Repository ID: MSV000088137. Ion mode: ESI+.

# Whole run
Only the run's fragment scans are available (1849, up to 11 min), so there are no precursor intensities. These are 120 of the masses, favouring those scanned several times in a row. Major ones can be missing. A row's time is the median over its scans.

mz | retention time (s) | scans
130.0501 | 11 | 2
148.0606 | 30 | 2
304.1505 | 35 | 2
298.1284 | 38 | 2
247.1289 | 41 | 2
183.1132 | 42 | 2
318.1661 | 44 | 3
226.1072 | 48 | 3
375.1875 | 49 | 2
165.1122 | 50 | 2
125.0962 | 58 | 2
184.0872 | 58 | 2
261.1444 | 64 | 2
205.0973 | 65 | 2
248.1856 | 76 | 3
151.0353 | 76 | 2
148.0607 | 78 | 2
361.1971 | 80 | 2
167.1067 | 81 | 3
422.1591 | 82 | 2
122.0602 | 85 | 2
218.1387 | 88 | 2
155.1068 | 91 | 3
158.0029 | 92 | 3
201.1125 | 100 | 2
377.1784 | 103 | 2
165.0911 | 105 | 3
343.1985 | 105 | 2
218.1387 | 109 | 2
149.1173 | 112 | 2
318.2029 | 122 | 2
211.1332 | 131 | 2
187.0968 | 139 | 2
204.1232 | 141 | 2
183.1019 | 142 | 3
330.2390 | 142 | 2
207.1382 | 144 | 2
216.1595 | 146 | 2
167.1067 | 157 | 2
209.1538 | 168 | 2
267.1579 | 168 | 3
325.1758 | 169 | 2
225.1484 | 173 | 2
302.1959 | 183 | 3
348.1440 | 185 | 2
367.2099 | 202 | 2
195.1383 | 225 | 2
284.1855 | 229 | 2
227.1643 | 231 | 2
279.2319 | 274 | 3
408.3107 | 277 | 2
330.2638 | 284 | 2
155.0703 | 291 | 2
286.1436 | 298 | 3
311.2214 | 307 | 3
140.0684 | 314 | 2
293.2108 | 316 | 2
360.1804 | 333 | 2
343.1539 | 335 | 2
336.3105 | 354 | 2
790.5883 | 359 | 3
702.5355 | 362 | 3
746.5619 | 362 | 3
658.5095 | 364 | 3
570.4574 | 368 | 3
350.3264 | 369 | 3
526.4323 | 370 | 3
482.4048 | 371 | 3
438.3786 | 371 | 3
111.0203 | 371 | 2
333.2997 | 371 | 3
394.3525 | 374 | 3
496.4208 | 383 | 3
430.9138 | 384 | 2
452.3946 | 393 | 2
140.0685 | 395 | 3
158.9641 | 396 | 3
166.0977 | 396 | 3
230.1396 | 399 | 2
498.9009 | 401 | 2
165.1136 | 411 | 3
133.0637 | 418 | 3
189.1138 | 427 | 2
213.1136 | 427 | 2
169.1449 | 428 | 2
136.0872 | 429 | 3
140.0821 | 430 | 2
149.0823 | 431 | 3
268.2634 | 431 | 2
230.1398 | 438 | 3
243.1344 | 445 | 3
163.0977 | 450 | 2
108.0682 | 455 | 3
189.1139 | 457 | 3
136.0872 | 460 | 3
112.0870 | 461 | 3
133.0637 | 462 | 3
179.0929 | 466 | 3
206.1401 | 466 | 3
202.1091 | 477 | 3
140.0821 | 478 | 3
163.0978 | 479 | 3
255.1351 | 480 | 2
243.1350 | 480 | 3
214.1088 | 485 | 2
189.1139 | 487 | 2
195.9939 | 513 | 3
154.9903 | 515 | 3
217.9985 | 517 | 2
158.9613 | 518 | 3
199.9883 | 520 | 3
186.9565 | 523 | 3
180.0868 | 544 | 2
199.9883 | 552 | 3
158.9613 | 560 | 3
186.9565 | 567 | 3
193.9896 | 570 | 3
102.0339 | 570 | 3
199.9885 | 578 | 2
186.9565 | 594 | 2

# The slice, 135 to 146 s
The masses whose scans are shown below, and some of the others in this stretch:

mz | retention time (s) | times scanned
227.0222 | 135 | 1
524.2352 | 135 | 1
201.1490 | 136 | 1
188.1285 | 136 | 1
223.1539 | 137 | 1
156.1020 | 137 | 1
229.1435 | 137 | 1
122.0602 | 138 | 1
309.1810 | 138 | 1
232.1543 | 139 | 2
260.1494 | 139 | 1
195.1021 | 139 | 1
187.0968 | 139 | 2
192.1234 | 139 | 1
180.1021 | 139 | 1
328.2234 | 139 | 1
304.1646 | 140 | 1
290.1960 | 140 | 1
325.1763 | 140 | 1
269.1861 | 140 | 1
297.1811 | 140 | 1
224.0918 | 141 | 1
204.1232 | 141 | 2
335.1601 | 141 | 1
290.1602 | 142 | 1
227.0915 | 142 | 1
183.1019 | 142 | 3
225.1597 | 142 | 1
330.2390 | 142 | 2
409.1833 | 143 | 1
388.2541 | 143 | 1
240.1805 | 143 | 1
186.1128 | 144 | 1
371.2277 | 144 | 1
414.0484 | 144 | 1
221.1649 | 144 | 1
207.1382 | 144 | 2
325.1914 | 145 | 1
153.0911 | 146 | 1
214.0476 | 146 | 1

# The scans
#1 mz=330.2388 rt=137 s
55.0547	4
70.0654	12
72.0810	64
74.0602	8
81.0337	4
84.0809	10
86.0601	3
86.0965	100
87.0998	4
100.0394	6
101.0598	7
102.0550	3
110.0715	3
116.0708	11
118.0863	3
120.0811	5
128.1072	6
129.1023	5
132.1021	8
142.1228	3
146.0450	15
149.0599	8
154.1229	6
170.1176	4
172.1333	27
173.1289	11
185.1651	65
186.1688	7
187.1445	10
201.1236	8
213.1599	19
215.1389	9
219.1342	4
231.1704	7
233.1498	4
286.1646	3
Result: Ion C16H32N3O4+, likely [M+H]+ of C16H31N3O4; structure open.
Structure candidates for C16H31N3O4 [M+H]+, most likely first:
Leu-Val-Val, CC(C)CC(N)C(=O)NC(C(=O)NC(C(=O)O)C(C)C)C(C)C (0.11)
Ile-Val-Val, CCC(C)C(N)C(=O)NC(C(=O)NC(C(=O)O)C(C)C)C(C)C (0.05)
Val-Ile-Val, CCC(C)C(NC(=O)C(N)C(C)C)C(=O)NC(C(=O)O)C(C)C (0.05)
Val-Leu-Val, CC(C)CC(NC(=O)C(N)C(C)C)C(=O)NC(C(=O)O)C(C)C (0.03)
not listed (0.76)
Annotated peaks:
70.0654 C4H8N+
72.0810 C4H10N+
74.0602 C3H8NO+
81.0337 C5H5O+
84.0809 C5H10N+
86.0965 C5H12N+
100.0394 C4H6NO2+
101.0598 C5H9O2+
116.0708 C5H10NO2+
120.0811 C8H10N+
128.1072 C7H14NO+
129.1023 C6H13N2O+
132.1021 C6H14NO2+
146.0450 C5H8NO4+
149.0599 C9H9O2+
154.1229 C9H16NO+
170.1176 C9H16NO2+
172.1333 C9H18NO2+
173.1289 C8H17N2O2+
185.1651 C10H21N2O+
187.1445 C9H19N2O2+
201.1236 C9H17N2O3+
213.1599 C11H21N2O2+
215.1389 C10H19N2O3+
231.1704 C11H23N2O3+ (loss of C5H9NO)

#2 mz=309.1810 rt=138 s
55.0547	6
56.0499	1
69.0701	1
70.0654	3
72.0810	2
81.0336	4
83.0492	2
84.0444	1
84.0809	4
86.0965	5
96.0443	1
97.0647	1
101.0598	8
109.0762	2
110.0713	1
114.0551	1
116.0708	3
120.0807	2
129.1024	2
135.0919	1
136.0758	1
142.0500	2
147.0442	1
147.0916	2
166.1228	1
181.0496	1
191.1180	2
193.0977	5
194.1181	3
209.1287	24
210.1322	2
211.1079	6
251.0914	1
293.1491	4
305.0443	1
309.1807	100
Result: Ion C16H25N2O4+, likely [M+H]+ of C16H24N2O4; structure open. This scan alone may not settle the call.
Annotated peaks:
55.0547 C4H7+
69.0701 C5H9+
70.0654 C4H8N+
72.0810 C4H10N+
81.0336 C5H5O+
83.0492 C5H7O+
84.0444 C4H6NO+
84.0809 C5H10N+
86.0965 C5H12N+
96.0443 C5H6NO+
101.0598 C5H9O2+
109.0762 C6H9N2+
114.0551 C5H8NO2+
116.0708 C5H10NO2+
120.0807 C8H10N+
129.1024 C6H13N2O+
136.0758 C8H10NO+
142.0500 C6H8NO3+
147.0916 C9H11N2+
166.1228 C10H16NO+
191.1180 C11H15N2O+
193.0977 C10H13N2O2+
194.1181 C11H16NO2+
209.1287 C11H17N2O2+
211.1079 C10H15N2O3+ (loss of C6H10O)
293.1491 C15H21N2O4+ (loss of CH4)
309.1807 C16H25N2O4+ (precursor)

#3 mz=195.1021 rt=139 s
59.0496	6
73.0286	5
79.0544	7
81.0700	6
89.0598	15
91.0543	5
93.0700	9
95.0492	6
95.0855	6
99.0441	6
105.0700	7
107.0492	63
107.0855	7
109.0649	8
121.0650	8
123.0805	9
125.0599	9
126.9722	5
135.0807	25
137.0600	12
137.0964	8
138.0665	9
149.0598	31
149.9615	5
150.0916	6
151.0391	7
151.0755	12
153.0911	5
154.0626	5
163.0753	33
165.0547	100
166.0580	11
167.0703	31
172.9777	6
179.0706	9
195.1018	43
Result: Ion C11H15O3+, likely [M+H]+ of C11H14O3; structure open.
Annotated peaks:
59.0496 C3H7O+
73.0286 C3H5O2+
79.0544 C6H7+
81.0700 C6H9+
91.0543 C7H7+
93.0700 C7H9+
95.0492 C6H7O+
95.0855 C7H11+
99.0441 C5H7O2+ (loss of C6H8O)
105.0700 C8H9+ (loss of C3H6O3)
107.0492 C7H7O+ (loss of C4H8O2)
107.0855 C8H11+ (loss of C3H4O3)
109.0649 C7H9O+ (loss of C4H6O2)
121.0650 C8H9O+ (loss of C3H6O2)
123.0805 C8H11O+ (loss of C3H4O2)
125.0599 C7H9O2+ (loss of C4H6O)
135.0807 C9H11O+ (loss of C2H4O2)
137.0600 C8H9O2+ (loss of C3H6O)
137.0964 C9H13O+ (loss of C2H2O2)
149.0598 C9H9O2+ (loss of C2H6O)
151.0391 C8H7O3+ (loss of C3H8)
151.0755 C9H11O2+ (loss of C2H4O)
153.0911 C9H13O2+ (loss of C2H2O)
163.0753 C10H11O2+ (loss of CH4O)
165.0547 C9H9O3+ (loss of C2H6)
167.0703 C9H11O3+ (loss of C2H4)
179.0706 C10H11O3+ (loss of CH4)
195.1018 C11H15O3+ (precursor)

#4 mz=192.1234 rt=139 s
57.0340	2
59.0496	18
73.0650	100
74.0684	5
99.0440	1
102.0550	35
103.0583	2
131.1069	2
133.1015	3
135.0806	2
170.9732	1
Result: Ion C8H18NO4+, likely [M+H]+ of C8H17NO4; structure open.
Structure candidates for C8H17NO4 [M+H]+, most likely first:
1-(1-methoxypropan-2-yloxy)propan-2-yl carbamate, COCC(C)OCC(C)OC(N)=O (0.14)
2-(2-methoxypropoxy)propyl carbamate, COC(C)COC(C)COC(N)=O (0.03)
not listed (0.83)
Annotated peaks:
59.0496 C3H7O+
73.0650 C4H9O+
102.0550 C4H8NO2+ (loss of C4H10O2)

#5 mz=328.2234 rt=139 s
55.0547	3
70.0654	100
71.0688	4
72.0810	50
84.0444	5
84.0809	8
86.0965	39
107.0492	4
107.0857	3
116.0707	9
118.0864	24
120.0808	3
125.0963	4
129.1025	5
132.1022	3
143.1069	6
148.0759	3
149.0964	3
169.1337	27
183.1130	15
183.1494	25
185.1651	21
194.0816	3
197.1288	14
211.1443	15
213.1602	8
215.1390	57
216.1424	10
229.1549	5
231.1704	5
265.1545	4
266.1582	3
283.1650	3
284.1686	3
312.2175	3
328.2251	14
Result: Ion C16H30N3O4+, likely [M+H]+ of C16H29N3O4; structure open.
Structure candidates for C16H29N3O4 [M+H]+, most likely first:
Ile-Pro-Val, CCC(C)C(N)C(=O)N1CCCC1C(=O)NC(C(=O)O)C(C)C (0.28)
Leu-Pro-Val, CC(C)CC(N)C(=O)N1CCCC1C(=O)NC(C(=O)O)C(C)C (0.10)
CCC(C)C(NC(=O)C1CCCN1C(=O)C(N)C(C)C)C(=O)O (0.03)
not listed (0.59)
Annotated peaks:
70.0654 C4H8N+
72.0810 C4H10N+
84.0444 C4H6NO+
84.0809 C5H10N+
86.0965 C5H12N+
107.0492 C7H7O+
116.0707 C5H10NO2+
118.0864 C5H12NO2+
129.1025 C6H13N2O+
143.1069 C8H15O2+
169.1337 C9H17N2O+
183.1130 C9H15N2O2+
183.1494 C10H19N2O+
185.1651 C10H21N2O+
197.1288 C10H17N2O2+
211.1443 C11H19N2O2+
213.1602 C11H21N2O2+
215.1390 C10H19N2O3+
229.1549 C11H21N2O3+ (loss of C5H9NO)
231.1704 C11H23N2O3+ (loss of C5H7NO)
328.2251 C16H30N3O4+ (precursor)

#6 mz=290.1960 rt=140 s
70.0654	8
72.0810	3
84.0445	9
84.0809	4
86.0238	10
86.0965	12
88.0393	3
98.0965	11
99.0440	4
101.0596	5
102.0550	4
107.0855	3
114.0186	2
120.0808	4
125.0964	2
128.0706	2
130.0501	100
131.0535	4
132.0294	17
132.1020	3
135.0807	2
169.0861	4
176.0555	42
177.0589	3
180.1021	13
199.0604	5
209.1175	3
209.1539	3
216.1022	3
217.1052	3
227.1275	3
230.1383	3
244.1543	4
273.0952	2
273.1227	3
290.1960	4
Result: Ion formula probably C14H28NO5+.
Annotated peaks:
70.0654 C4H8N+
84.0445 C4H6NO+
84.0809 C5H10N+
86.0238 C3H4NO2+
86.0965 C5H12N+
98.0965 C6H12N+
101.0596 C5H9O2+
102.0550 C4H8NO2+
120.0808 C8H10N+
130.0501 C5H8NO3+
132.0294 C4H6NO4+
176.0555 C6H10NO5+
290.1960 C14H28NO5+ (precursor)

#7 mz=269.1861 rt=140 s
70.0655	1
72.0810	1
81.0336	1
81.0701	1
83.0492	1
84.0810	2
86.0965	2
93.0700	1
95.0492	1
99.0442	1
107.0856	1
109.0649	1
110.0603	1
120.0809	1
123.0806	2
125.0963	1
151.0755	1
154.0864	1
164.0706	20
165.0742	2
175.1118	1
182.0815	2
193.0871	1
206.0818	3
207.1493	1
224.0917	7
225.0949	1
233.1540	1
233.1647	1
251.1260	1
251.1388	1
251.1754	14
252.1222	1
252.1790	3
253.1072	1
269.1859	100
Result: The ion is C14H25N2O3+. This scan alone may not settle the call.

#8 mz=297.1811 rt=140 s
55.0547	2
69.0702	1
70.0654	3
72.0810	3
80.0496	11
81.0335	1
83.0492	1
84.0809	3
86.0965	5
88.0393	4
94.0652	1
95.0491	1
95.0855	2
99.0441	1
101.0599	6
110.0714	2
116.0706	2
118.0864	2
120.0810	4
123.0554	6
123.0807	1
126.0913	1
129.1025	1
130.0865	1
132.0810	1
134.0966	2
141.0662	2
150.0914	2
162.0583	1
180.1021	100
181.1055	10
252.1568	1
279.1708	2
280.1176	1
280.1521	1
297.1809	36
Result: Ion C15H25N2O4+, likely [M+H]+ of C15H24N2O4; structure open. This scan alone may not settle the call.
Annotated peaks:
80.0496 C5H6N+
86.0965 C5H12N+
101.0599 C5H9O2+
123.0554 C6H7N2O+
180.1021 C10H14NO2+
297.1809 C15H25N2O4+ (precursor)

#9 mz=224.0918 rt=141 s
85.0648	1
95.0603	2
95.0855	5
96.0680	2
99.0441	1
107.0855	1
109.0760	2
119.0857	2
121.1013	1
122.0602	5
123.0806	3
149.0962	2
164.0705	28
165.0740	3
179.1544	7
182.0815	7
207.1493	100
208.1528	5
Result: Ion C11H14NO4+, likely [M+H]+ of C11H13NO4; structure open. Some main peaks are unassigned, so the spectrum may be mixed.

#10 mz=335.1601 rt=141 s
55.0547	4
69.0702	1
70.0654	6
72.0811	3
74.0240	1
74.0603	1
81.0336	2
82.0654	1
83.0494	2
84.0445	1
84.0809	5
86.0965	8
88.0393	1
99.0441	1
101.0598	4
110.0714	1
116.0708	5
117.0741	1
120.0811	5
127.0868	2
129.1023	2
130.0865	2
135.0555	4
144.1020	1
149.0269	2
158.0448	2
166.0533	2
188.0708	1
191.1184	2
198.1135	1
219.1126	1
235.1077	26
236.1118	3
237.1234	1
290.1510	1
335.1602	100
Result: Ion formula probably C17H23N2O5+. This ion alone may not settle the call.
Annotated peaks:
55.0547 C4H7+
70.0654 C4H8N+
72.0811 C4H10N+
74.0603 C3H8NO+
81.0336 C5H5O+
83.0494 C5H7O+
84.0445 C4H6NO+
84.0809 C5H10N+
86.0965 C5H12N+
88.0393 C3H6NO2+
101.0598 C5H9O2+
116.0708 C5H10NO2+
120.0811 C8H10N+
127.0868 C6H11N2O+
129.1023 C6H13N2O+
130.0865 C6H12NO2+
135.0555 C7H7N2O+
144.1020 C7H14NO2+
158.0448 C6H8NO4+
191.1184 C11H15N2O+
219.1126 C12H15N2O2+
235.1077 C12H15N2O3+
237.1234 C12H17N2O3+ (loss of C5H6O2)
335.1602 C17H23N2O5+ (precursor)

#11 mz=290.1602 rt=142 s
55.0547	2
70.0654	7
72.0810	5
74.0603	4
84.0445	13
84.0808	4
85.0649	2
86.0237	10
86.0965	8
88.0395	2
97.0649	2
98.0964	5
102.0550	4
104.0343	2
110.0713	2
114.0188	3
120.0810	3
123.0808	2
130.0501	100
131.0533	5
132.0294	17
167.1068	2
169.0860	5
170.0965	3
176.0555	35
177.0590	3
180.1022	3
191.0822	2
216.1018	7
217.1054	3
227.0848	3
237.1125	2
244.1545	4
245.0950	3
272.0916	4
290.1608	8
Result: Ion C13H24NO6+, likely [M+H]+ of C13H23NO6; structure open. Likely class: Carboxylic acids and derivatives.
Annotated peaks:
70.0654 C4H8N+
72.0810 C4H10N+
84.0445 C4H6NO+
86.0237 C3H4NO2+
86.0965 C5H12N+
98.0964 C6H12N+
130.0501 C5H8NO3+
132.0294 C4H6NO4+
169.0860 C9H13O3+
176.0555 C6H10NO5+
244.1545 C12H22NO4+ (loss of CH2O2)
290.1608 C13H24NO6+ (precursor)

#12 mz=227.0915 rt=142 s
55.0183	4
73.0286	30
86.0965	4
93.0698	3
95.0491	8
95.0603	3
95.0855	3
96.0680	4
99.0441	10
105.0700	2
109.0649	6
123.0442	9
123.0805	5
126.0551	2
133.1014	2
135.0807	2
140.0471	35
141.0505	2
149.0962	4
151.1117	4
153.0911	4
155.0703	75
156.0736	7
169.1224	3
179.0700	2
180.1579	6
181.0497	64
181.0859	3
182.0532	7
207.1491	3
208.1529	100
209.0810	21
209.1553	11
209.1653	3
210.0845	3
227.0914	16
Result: Ion C11H15O5+, likely [M+H]+ of C11H14O5; structure open. Likely class: Organooxygen compounds.
Structure candidates for C11H14O5 [M+H]+, most likely first:
COc1cc(C(=O)CCO)cc(OC)c1O (0.44)
COc1cc(C(=O)CCO)cc(CO)c1O (0.03)
not listed (0.53)
Annotated peaks:
55.0183 C3H3O+
73.0286 C3H5O2+
95.0491 C6H7O+
99.0441 C5H7O2+
109.0649 C7H9O+
123.0442 C7H7O2+
123.0805 C8H11O+
140.0471 C7H8O3+•
153.0911 C9H13O2+ (loss of C2H2O3)
155.0703 C8H11O3+ (loss of C3H4O2)
181.0497 C9H9O4+ (loss of C2H6O)
209.0810 C11H13O4+ (loss of H2O)
227.0914 C11H15O5+ (precursor)

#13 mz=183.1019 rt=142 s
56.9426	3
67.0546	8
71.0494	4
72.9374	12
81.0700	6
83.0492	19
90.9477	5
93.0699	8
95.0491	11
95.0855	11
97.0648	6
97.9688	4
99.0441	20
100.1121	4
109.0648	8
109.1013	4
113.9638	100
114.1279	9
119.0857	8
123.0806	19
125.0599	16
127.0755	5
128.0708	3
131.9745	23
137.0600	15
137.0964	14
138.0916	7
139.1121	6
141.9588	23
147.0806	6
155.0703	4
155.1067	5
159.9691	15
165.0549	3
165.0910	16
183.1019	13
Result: Ion C10H15O3+, likely [M+H]+ of C10H14O3; structure open. Some main peaks are unassigned, so the spectrum may be mixed.

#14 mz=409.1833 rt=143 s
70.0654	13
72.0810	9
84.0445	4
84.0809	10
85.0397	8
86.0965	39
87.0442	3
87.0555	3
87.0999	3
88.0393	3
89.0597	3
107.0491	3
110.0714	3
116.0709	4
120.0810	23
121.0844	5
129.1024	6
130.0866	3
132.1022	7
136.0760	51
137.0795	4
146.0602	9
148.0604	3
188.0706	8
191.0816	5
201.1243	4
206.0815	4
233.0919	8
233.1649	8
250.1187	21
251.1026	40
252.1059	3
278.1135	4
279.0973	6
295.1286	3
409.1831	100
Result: Small ions: 148.0604 C5H10NO4+, 136.0760 C8H10NO+, 132.1022 C6H14NO2+, 130.0866 C6H12NO2+, 129.1024 C6H13N2O+, 120.0810 C8H10N+, 116.0709 C5H10NO2+, 110.0714 C5H8N3+, 107.0491 C7H7O+, 89.0597 C4H9O2+, 88.0393 C3H6NO2+, 87.0555 C3H7N2O+, 87.0442 C4H7O2+, 86.0965 C5H12N+, 85.0397 C3H5N2O+, 84.0809 C5H10N+, 84.0445 C4H6NO+, 72.0810 C4H10N+, 70.0654 C4H8N+. Ranked ion formulas (unconfirmed): C17H25N6O6+ 0.25. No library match.

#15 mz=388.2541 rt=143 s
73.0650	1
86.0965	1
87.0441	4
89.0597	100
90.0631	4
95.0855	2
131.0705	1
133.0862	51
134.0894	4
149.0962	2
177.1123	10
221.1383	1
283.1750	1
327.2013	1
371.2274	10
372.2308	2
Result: [M+NH4]+ of C16H34O9: Octaethylene glycol, OCCOCCOCCOCCOCCOCCOCCOCCO. Likely class: Organooxygen compounds.
Structure candidates for C16H34O9 [M+NH4]+, most likely first:
Octaethylene glycol, OCCOCCOCCOCCOCCOCCOCCOCCO (0.90)
not listed (0.10)
Annotated peaks:
89.0597 C4H9O2+ (*CCOCCO)
133.0862 C6H13O3+ (*CCOCCOCCO)
177.1123 C8H17O4+ (*CCOCCOCCOCCO)
371.2274 C16H35O9+ (loss of NH3)

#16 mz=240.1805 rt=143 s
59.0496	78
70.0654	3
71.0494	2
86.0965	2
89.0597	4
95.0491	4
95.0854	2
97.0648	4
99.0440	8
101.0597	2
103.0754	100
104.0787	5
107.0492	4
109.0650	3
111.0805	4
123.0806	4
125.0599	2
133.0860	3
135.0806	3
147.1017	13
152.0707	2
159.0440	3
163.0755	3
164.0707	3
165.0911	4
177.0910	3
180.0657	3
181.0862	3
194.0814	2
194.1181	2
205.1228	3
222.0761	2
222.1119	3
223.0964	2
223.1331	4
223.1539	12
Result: [M+NH4]+ of C10H22O5, probably Tetraglyme, COCCOCCOCCOCCOC.
Structure candidates for C10H22O5 [M+NH4]+, most likely first:
Tetraglyme, COCCOCCOCCOCCOC (0.79)
not listed (0.21)
Annotated peaks:
59.0496 C3H7O+
89.0597 C4H9O2+ (*COCCOC)
97.0648 C6H9O+
99.0440 C5H7O2+
103.0754 C5H11O2+ (*CCOCCOC)
147.1017 C7H15O3+ (*CCOCCOCCOC)
223.1539 C10H23O5+ (loss of NH3)

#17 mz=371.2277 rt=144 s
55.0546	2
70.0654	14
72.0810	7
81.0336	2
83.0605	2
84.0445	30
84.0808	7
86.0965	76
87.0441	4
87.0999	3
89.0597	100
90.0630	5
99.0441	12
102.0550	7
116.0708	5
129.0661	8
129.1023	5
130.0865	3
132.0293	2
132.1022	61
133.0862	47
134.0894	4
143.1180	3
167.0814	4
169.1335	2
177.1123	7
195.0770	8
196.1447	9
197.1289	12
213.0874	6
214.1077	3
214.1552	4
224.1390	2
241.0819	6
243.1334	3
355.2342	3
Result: Comes out with scan 15, and together they fit one molecule, C16H34O9, as [M+NH4]+ there and [M+H]+ here. Without that clue: Small ions: 133.0862 C6H13O3+, 132.1022 C6H14NO2+, 129.0661 C5H9N2O2+, 102.0550 C4H8NO2+, 99.0441 C5H7O2+, 89.0597 C4H9O2+, 86.0965 C5H12N+, 84.0808 C5H10N+, 84.0445 C4H6NO+, 72.0810 C4H10N+, 70.0654 C4H8N+. No formula scored well. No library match.

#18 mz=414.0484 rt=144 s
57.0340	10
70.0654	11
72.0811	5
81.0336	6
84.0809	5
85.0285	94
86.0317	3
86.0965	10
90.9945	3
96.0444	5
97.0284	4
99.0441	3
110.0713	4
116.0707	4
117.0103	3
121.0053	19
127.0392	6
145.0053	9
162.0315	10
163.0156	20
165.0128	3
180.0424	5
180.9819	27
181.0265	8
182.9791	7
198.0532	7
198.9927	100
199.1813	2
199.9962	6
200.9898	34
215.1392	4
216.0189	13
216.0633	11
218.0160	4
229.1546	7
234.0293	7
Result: [M+NH4]+ of C12H19Cl3O8; probably Sucralose, OCC1OC(OC2(CCl)OC(CCl)C(O)C2O)C(O)C(O)C1Cl or a near isomer. Likely class: Organooxygen compounds.
Structure candidates for C12H19Cl3O8 [M+NH4]+, most likely first:
Sucralose, OCC1OC(OC2(CCl)OC(CCl)C(O)C2O)C(O)C(O)C1Cl (0.46)
OCC1OC(CCl)(OC2OC(CCl)C(Cl)C(O)C2O)C(O)C1O (0.08)
OC1C(CCl)OC(OC2(CCl)OC(CCl)C(O)C2O)C(O)C1O (0.06)
OCC1(OC2OC(CCl)C(Cl)C(O)C2O)OC(CCl)C(O)C1O (0.05)
not listed (0.35)
Annotated peaks:
57.0340 C3H5O+
81.0336 C5H5O+
85.0285 C4H5O2+
97.0284 C5H5O2+
121.0053 C4H6ClO2+
127.0392 C6H7O3+
145.0053 C6H6ClO2+
162.0315 C6H9ClNO2+
163.0156 C6H8ClO3+
180.0424 C6H11ClNO3+
180.9819 C6H7Cl2O2+
181.0265 C6H10ClO4+
198.0532 C6H13ClNO4+
198.9927 C6H9Cl2O3+
216.0189 C6H12Cl2NO3+
216.0633 C6H15ClNO5+
234.0293 C6H14Cl2NO4+

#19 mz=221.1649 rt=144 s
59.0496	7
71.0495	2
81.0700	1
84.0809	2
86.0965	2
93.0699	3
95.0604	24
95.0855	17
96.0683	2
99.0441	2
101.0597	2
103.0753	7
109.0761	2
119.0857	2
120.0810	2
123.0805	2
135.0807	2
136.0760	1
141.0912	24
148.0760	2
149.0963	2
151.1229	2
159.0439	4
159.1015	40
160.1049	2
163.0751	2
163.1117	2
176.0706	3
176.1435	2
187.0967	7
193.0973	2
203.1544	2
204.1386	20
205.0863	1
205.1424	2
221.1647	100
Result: Ion C13H21N2O+, likely [M+H]+ of C13H20N2O; structure open.

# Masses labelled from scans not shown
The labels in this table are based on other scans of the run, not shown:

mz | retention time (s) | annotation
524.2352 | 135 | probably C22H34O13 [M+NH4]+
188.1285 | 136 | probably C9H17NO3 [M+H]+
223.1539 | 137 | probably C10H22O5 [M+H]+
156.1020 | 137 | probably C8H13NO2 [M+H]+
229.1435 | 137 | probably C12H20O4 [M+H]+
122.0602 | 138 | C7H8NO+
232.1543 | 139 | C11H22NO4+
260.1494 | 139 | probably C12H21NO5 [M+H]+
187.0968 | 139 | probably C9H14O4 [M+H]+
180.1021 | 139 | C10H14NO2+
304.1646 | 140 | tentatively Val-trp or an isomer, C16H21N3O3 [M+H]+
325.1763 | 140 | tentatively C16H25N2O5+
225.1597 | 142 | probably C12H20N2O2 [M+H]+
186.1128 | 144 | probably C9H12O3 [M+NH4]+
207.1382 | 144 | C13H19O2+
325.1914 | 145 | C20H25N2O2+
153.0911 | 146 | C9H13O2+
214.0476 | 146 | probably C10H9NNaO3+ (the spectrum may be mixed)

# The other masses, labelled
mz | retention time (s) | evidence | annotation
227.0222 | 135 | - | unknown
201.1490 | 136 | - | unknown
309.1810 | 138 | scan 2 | probably C16H24N2O4 [M+H]+
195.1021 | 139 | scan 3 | probably C11H14O3 [M+H]+
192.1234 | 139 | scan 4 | probably C8H17NO4 [M+H]+
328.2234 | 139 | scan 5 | probably C16H29N3O4 [M+H]+
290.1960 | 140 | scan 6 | tentatively C14H28NO5+
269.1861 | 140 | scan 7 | probably C14H25N2O3+
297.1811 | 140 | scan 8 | probably C15H24N2O4 [M+H]+
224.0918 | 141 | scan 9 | probably C11H13NO4 [M+H]+ (the spectrum may be mixed)
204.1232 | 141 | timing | probably [M+NH4]+ of the molecule that gives 187.0968 (C9H14O4)
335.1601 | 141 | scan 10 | tentatively C17H23N2O5+
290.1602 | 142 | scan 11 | probably C13H23NO6 [M+H]+
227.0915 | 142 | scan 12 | probably C11H14O5 [M+H]+
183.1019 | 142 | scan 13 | probably C10H14O3 [M+H]+ (the spectrum may be mixed)
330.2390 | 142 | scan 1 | probably C16H31N3O4 [M+H]+
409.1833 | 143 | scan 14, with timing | probably [M+K]+ of the molecule that gives 388.2541 (Octaethylene glycol), usually a lab contaminant
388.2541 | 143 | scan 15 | Octaethylene glycol, C16H34O9 [M+NH4]+, usually a lab contaminant
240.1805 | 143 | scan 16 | likely Tetraglyme, C10H22O5 [M+NH4]+, usually a lab contaminant
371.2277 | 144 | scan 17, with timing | probably [M+H]+ of the molecule that gives 388.2541 (Octaethylene glycol), usually a lab contaminant
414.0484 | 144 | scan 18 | likely Sucralose or an isomer, C12H19Cl3O8 [M+NH4]+
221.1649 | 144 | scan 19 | probably C13H20N2O [M+H]+

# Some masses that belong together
- At 139 s, 2 masses probably come from one molecule, C9H14O4: 187.0968 [M+H]+ and 204.1232 [M+NH4]+.
- At 143 s, 3 masses probably come from one molecule, Octaethylene glycol (C16H34O9), usually a lab contaminant: 388.2541 [M+NH4]+, 371.2277 [M+H]+ and 409.1833 [M+K]+.